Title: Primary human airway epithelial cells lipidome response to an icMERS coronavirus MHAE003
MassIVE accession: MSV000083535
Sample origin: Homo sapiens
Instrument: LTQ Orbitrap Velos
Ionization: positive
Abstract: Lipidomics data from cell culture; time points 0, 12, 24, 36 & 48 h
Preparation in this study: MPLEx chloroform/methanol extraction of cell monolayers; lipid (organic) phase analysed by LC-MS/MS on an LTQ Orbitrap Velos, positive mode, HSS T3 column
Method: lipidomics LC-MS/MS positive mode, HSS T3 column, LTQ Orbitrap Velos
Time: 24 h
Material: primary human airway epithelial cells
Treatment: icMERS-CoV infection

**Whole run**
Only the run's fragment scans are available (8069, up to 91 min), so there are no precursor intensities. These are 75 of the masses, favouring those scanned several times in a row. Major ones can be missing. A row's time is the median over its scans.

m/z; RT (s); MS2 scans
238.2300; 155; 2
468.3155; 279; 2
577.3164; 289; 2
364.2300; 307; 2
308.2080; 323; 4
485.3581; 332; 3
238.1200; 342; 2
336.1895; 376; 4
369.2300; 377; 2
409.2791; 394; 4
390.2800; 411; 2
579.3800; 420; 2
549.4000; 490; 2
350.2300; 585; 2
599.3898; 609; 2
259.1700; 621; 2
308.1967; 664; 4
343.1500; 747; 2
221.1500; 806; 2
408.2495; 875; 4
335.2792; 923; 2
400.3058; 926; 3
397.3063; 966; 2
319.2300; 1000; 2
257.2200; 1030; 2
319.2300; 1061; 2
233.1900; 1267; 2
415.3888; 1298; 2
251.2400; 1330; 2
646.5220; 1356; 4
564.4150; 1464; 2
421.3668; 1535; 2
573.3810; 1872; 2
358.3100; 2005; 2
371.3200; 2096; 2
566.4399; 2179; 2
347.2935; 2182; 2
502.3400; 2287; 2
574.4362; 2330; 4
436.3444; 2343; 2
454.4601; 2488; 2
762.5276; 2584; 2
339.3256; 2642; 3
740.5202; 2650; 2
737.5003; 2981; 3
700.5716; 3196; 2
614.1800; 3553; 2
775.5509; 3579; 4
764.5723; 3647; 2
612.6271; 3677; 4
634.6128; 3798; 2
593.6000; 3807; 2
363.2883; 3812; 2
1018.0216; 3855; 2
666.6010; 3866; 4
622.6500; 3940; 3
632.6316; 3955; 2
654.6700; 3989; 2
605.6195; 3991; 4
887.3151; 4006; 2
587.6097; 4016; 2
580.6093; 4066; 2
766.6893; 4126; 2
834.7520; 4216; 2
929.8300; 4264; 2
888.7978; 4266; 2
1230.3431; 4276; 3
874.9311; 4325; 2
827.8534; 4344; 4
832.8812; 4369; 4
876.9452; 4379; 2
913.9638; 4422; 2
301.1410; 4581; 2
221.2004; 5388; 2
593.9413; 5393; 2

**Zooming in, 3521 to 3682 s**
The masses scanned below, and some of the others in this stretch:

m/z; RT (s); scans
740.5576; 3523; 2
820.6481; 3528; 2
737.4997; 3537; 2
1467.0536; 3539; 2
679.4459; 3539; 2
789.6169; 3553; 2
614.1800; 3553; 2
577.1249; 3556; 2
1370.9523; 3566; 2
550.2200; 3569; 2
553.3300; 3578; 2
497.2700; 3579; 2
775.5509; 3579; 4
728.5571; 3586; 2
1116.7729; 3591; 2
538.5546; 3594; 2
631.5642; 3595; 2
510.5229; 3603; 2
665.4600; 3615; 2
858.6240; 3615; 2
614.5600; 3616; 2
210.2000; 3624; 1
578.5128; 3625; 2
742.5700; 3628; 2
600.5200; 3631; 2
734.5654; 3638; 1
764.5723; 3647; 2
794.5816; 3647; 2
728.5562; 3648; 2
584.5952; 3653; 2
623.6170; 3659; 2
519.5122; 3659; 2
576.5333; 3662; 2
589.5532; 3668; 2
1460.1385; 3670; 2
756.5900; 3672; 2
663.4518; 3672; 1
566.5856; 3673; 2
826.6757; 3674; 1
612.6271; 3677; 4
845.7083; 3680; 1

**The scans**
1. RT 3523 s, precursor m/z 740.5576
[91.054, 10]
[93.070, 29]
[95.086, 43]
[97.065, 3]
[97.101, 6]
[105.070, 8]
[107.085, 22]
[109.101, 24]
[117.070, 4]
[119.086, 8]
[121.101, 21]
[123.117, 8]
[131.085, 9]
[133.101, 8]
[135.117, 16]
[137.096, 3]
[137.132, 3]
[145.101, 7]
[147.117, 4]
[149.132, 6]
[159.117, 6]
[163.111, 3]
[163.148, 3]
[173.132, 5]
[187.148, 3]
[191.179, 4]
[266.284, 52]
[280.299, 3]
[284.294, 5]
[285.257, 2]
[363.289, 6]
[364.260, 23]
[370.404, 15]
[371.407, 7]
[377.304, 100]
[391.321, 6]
Composition C42H79NO7P+; not identified further. Estimated probability 0.99.
Peaks: m/z 391.321 C25H43O3+; m/z 377.304 C24H41O3+; m/z 370.404 C24H52NO+; m/z 364.260 C18H39NO4P+; m/z 363.289 C23H39O3+; m/z 284.294 C18H38NO+; m/z 266.284 C18H36N+; m/z 173.132 C13H17+; m/z 159.117 C12H15+; m/z 149.132 C11H17+; m/z 147.117 C11H15+; m/z 145.101 C11H13+; m/z 135.117 C10H15+; m/z 133.101 C10H13+; m/z 131.085 C10H11+; m/z 123.117 C9H15+; m/z 121.101 C9H13+; m/z 119.086 C9H11+; m/z 109.101 C8H13+; m/z 107.085 C8H11+; m/z 105.070 C8H9+; m/z 97.101 C7H13+; m/z 95.086 C7H11+; m/z 93.070 C7H9+; m/z 91.054 C7H7+

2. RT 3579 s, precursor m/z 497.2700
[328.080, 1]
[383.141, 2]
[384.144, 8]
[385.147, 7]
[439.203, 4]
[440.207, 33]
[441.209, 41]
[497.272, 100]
Tentative formulas, best first: C26H41O9+, score 0.10. Precursor loses C4H8 to 441.209.

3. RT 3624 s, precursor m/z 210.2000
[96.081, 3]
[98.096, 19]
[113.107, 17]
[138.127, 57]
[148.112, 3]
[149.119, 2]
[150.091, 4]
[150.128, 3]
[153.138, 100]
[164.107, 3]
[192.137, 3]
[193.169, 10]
Not annotated.

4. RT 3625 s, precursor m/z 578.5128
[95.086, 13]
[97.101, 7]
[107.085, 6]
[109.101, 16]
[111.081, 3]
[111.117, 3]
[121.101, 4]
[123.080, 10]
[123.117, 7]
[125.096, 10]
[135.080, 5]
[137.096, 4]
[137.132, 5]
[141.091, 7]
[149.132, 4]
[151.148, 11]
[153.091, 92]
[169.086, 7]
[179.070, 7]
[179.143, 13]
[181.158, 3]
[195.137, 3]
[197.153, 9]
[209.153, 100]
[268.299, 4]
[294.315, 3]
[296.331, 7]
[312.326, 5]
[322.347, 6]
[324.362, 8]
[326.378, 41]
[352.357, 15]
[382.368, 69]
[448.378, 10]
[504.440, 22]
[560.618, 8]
Composition C36H68NO4+; not identified further. Estimated probability 0.93.
Peaks: m/z 504.440 C32H58NO3+ (C4H10O lost); m/z 448.378 C28H50NO3+ (C8H18O lost); m/z 382.368 C24H48NO2+ (C12H20O2 lost); m/z 352.357 C23H46NO+; m/z 326.378 C22H48N+; m/z 324.362 C22H46N+; m/z 322.347 C22H44N+; m/z 312.326 C20H42NO+; m/z 296.331 C20H42N+; m/z 268.299 C18H38N+; m/z 209.153 C13H21O2+; m/z 197.153 C12H21O2+; m/z 179.143 C12H19O+; m/z 179.070 C10H11O3+; m/z 169.086 C9H13O3+; m/z 153.091 C9H13O2+; m/z 151.148 C11H19+; m/z 149.132 C11H17+; m/z 141.091 C8H13O2+; m/z 137.132 C10H17+; m/z 135.080 C9H11O+; m/z 125.096 C8H13O+; m/z 123.117 C9H15+; m/z 123.080 C8H11O+; m/z 121.101 C9H13+; m/z 109.101 C8H13+; m/z 107.085 C8H11+; m/z 97.101 C7H13+; m/z 95.086 C7H11+

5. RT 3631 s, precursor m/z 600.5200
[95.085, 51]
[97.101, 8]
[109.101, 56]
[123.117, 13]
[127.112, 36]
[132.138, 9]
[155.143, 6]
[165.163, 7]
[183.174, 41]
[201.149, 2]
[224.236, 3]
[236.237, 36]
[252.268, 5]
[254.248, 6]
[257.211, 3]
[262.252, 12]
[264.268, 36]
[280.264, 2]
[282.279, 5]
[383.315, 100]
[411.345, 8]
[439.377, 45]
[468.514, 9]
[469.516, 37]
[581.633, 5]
Composition C35H70NO6+; not identified further. Estimated probability 1.00.
Peaks: m/z 468.514 C31H66NO+ (C4H4O5 lost); m/z 439.377 C27H51O4+ (C8H19NO2 lost); m/z 411.345 C25H47O4+ (C10H23NO2 lost); m/z 383.315 C23H43O4+; m/z 282.279 C18H36NO+; m/z 264.268 C18H34N+; m/z 262.252 C18H32N+; m/z 254.248 C16H32NO+; m/z 252.268 C17H34N+; m/z 236.237 C16H30N+; m/z 183.174 C12H23O+; m/z 165.163 C12H21+; m/z 155.143 C10H19O+; m/z 127.112 C8H15O+; m/z 123.117 C9H15+; m/z 109.101 C8H13+; m/z 97.101 C7H13+; m/z 95.085 C7H11+

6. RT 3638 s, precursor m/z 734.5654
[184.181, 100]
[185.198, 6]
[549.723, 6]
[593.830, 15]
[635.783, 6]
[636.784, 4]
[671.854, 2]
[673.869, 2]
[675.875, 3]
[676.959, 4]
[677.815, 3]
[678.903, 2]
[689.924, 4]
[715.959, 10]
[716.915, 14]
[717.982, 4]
Best ion formula, uncertain: C40H81NO8P+.

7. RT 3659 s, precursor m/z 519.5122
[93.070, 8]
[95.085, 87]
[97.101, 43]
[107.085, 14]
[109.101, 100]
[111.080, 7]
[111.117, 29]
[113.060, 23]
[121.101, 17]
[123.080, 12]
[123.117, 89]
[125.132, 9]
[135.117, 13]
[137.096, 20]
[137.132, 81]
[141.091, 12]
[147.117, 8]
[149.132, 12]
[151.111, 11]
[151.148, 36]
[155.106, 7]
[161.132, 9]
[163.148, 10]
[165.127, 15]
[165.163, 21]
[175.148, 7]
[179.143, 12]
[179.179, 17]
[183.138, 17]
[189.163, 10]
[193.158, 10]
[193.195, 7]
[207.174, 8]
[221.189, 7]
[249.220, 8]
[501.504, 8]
Best ion formula, uncertain: C35H67O2+. Estimated probability 0.81.
Peaks: m/z 501.504 C35H65O+ (H2O lost); m/z 249.220 C17H29O+; m/z 221.189 C15H25O+; m/z 207.174 C14H23O+; m/z 193.195 C14H25+; m/z 193.158 C13H21O+; m/z 189.163 C14H21+; m/z 183.138 C11H19O2+; m/z 179.179 C13H23+; m/z 179.143 C12H19O+; m/z 175.148 C13H19+; m/z 165.163 C12H21+; m/z 165.127 C11H17O+; m/z 163.148 C12H19+; m/z 161.132 C12H17+; m/z 155.106 C9H15O2+; m/z 151.148 C11H19+; m/z 151.111 C10H15O+; m/z 149.132 C11H17+; m/z 147.117 C11H15+; m/z 141.091 C8H13O2+; m/z 137.132 C10H17+; m/z 137.096 C9H13O+; m/z 135.117 C10H15+; m/z 125.132 C9H17+; m/z 123.117 C9H15+; m/z 123.080 C8H11O+; m/z 121.101 C9H13+; m/z 113.060 C6H9O2+; m/z 111.117 C8H15+; m/z 111.080 C7H11O+; m/z 109.101 C8H13+; m/z 107.085 C8H11+; m/z 97.101 C7H13+; m/z 95.085 C7H11+; m/z 93.070 C7H9+

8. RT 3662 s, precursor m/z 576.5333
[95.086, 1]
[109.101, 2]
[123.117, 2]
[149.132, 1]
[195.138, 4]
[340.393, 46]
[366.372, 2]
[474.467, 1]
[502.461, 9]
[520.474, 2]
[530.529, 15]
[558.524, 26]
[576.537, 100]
C37H70NO3+; most likely C37H69NO3 as [M+H]+. No structure assigned. Estimated probability 0.72.
Peaks: m/z 576.537 precursor; m/z 558.524 C37H68NO2+ (H2O lost); m/z 530.529 C36H68NO+ (CH2O2 lost); m/z 520.474 C33H62NO3+ (C4H8 lost); m/z 502.461 C33H60NO2+ (C4H10O lost); m/z 366.372 C24H48NO+; m/z 340.393 C23H50N+; m/z 195.138 C12H19O2+; m/z 109.101 C8H13+

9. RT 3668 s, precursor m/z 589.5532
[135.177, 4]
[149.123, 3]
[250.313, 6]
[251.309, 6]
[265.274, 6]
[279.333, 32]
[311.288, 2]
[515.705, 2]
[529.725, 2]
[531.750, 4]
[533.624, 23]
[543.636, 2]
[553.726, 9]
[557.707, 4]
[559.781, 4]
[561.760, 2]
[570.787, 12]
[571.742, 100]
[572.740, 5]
Composition C39H73O3+; not identified further. This scan alone may not settle the call. Much of the strong signal is not assigned to this ion.

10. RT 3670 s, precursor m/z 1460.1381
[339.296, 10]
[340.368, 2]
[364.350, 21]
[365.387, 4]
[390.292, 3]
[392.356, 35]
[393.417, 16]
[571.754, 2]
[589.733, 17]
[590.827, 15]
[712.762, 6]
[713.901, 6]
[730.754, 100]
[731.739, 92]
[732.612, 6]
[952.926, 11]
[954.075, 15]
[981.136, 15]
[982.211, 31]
Best ion formula, uncertain: C82H161N2O14P2+. Another ion of the same compound would help confirm this. Much of the strong signal is not assigned to this ion.

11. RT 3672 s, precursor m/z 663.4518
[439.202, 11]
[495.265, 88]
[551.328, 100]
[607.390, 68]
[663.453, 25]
Likely Tris(2,4-di-tert-butylphenyl)phosphate, CC(C)(C)c1ccc(OP(=O)(Oc2ccc(C(C)(C)C)cc2C(C)(C)C)Oc2ccc(C(C)(C)C)cc2C(C)(C)C)c(C(C)(C)C)c1 (C42H63O4P, [M+H]+). Estimated probability 0.80. Likely class: Organic phosphoric acids and derivatives.
Peaks: m/z 663.453 precursor; m/z 607.390 C38H56O4P+ (C4H8 lost); m/z 551.328 C34H48O4P+ (C8H16 lost); m/z 495.265 C30H40O4P+ (C12H24 lost); m/z 439.202 C26H32O4P+
Possible structures for C42H63O4P [M+H]+ (probability): Tris(2,4-di-tert-butylphenyl)phosphate, CC(C)(C)c1ccc(OP(=O)(Oc2ccc(C(C)(C)C)cc2C(C)(C)C)Oc2ccc(C(C)(C)C)cc2C(C)(C)C)c(C(C)(C)C)c1 (0.80); tris(3,5-ditert-butylphenyl) phosphate, CC(C)(C)c1cc(OP(=O)(Oc2cc(C(C)(C)C)cc(C(C)(C)C)c2)Oc2cc(C(C)(C)C)cc(C(C)(C)C)c2)cc(C(C)(C)C)c1 (0.04); none of these (0.16)

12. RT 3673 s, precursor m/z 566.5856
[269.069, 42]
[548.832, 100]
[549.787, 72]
Best ion formula, uncertain: C37H76NO2+.

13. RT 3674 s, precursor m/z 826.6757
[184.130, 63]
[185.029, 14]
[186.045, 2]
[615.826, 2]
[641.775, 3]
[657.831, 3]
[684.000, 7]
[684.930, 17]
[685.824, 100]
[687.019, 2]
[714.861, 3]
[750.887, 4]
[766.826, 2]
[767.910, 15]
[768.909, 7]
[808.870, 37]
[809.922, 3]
Best ion formula, uncertain: C48H92NO9+. Much of the strong signal is not assigned to this ion.

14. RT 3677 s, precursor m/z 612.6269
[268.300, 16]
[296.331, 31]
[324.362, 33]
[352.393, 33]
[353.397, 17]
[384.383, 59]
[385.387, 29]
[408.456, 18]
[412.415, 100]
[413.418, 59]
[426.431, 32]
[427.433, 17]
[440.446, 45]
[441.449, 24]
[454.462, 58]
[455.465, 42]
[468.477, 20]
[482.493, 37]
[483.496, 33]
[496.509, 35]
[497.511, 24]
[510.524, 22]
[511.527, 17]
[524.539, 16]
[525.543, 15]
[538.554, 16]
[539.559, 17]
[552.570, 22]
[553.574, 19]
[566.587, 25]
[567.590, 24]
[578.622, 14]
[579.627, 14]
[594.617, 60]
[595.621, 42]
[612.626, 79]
Tentative formulas, best first: C39H82NO3+, score 0.69. The first would be C39H81NO3 as [M+H]+. Assuming C39H82NO3+: fragments: 594.617 C39H80NO2+, 566.587 C37H76NO2+, 552.570 C36H74NO2+, 538.554 C35H72NO2+, 524.539 C34H70NO2+, 510.524 C33H68NO2+, 496.509 C32H66NO2+, 482.493 C31H64NO2+, 468.477 C30H62NO2+, 454.462 C29H60NO2+, 440.446 C28H58NO2+, 426.431 C27H56NO2+, 412.415 C26H54NO2+, 408.456 C28H58N+, 384.383 C24H50NO2+, 352.393 C24H50N+, 324.362 C22H46N+, 296.331 C20H42N+, 268.300 C18H38N+. Precursor loses H2O to 594.617, C2H6O to 566.587.

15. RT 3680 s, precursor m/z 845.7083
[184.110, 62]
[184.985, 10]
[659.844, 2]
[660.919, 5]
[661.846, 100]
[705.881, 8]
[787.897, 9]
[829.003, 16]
Best ion formula, uncertain: C48H98N2O7P+. This scan alone may not settle the call. Much of the strong signal is not assigned to this ion.

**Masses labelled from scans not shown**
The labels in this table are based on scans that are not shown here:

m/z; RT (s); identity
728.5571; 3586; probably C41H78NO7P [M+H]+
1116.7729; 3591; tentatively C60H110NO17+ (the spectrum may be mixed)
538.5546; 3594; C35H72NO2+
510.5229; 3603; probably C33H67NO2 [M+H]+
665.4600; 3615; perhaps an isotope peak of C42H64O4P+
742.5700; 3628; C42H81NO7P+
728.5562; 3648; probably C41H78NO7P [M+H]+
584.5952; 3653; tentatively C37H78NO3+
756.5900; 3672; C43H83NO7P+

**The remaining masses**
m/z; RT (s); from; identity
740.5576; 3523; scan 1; C42H79NO7P+
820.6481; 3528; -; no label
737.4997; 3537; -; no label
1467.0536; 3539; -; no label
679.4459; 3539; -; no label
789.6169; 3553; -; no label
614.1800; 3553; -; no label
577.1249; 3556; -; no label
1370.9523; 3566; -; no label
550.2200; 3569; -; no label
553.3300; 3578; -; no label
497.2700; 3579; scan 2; no label
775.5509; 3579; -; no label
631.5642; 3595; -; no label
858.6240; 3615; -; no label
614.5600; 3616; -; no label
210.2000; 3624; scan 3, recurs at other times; no label (perhaps background, or a peak's tail)
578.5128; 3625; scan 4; C36H68NO4+
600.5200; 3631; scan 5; C35H70NO6+
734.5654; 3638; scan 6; tentatively C40H81NO8P+
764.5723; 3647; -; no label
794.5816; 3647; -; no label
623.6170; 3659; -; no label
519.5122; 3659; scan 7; tentatively C35H67O2+
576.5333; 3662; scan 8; probably C37H69NO3 [M+H]+
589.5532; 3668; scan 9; probably C39H73O3+ (the spectrum may be mixed)
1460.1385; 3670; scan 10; tentatively C82H161N2O14P2+ (the spectrum may be mixed)
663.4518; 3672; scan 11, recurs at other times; likely Tris(2,4-di-tert-butylphenyl)phosphate, C42H63O4P [M+H]+, usually a lab contaminant (perhaps background, or a peak's tail)
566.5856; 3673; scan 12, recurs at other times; tentatively C37H76NO2+ (perhaps background, or a peak's tail)
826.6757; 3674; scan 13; tentatively C48H92NO9+ (the spectrum may be mixed)
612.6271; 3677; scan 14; no label
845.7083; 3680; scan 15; tentatively C48H98N2O7P+ (the spectrum may be mixed)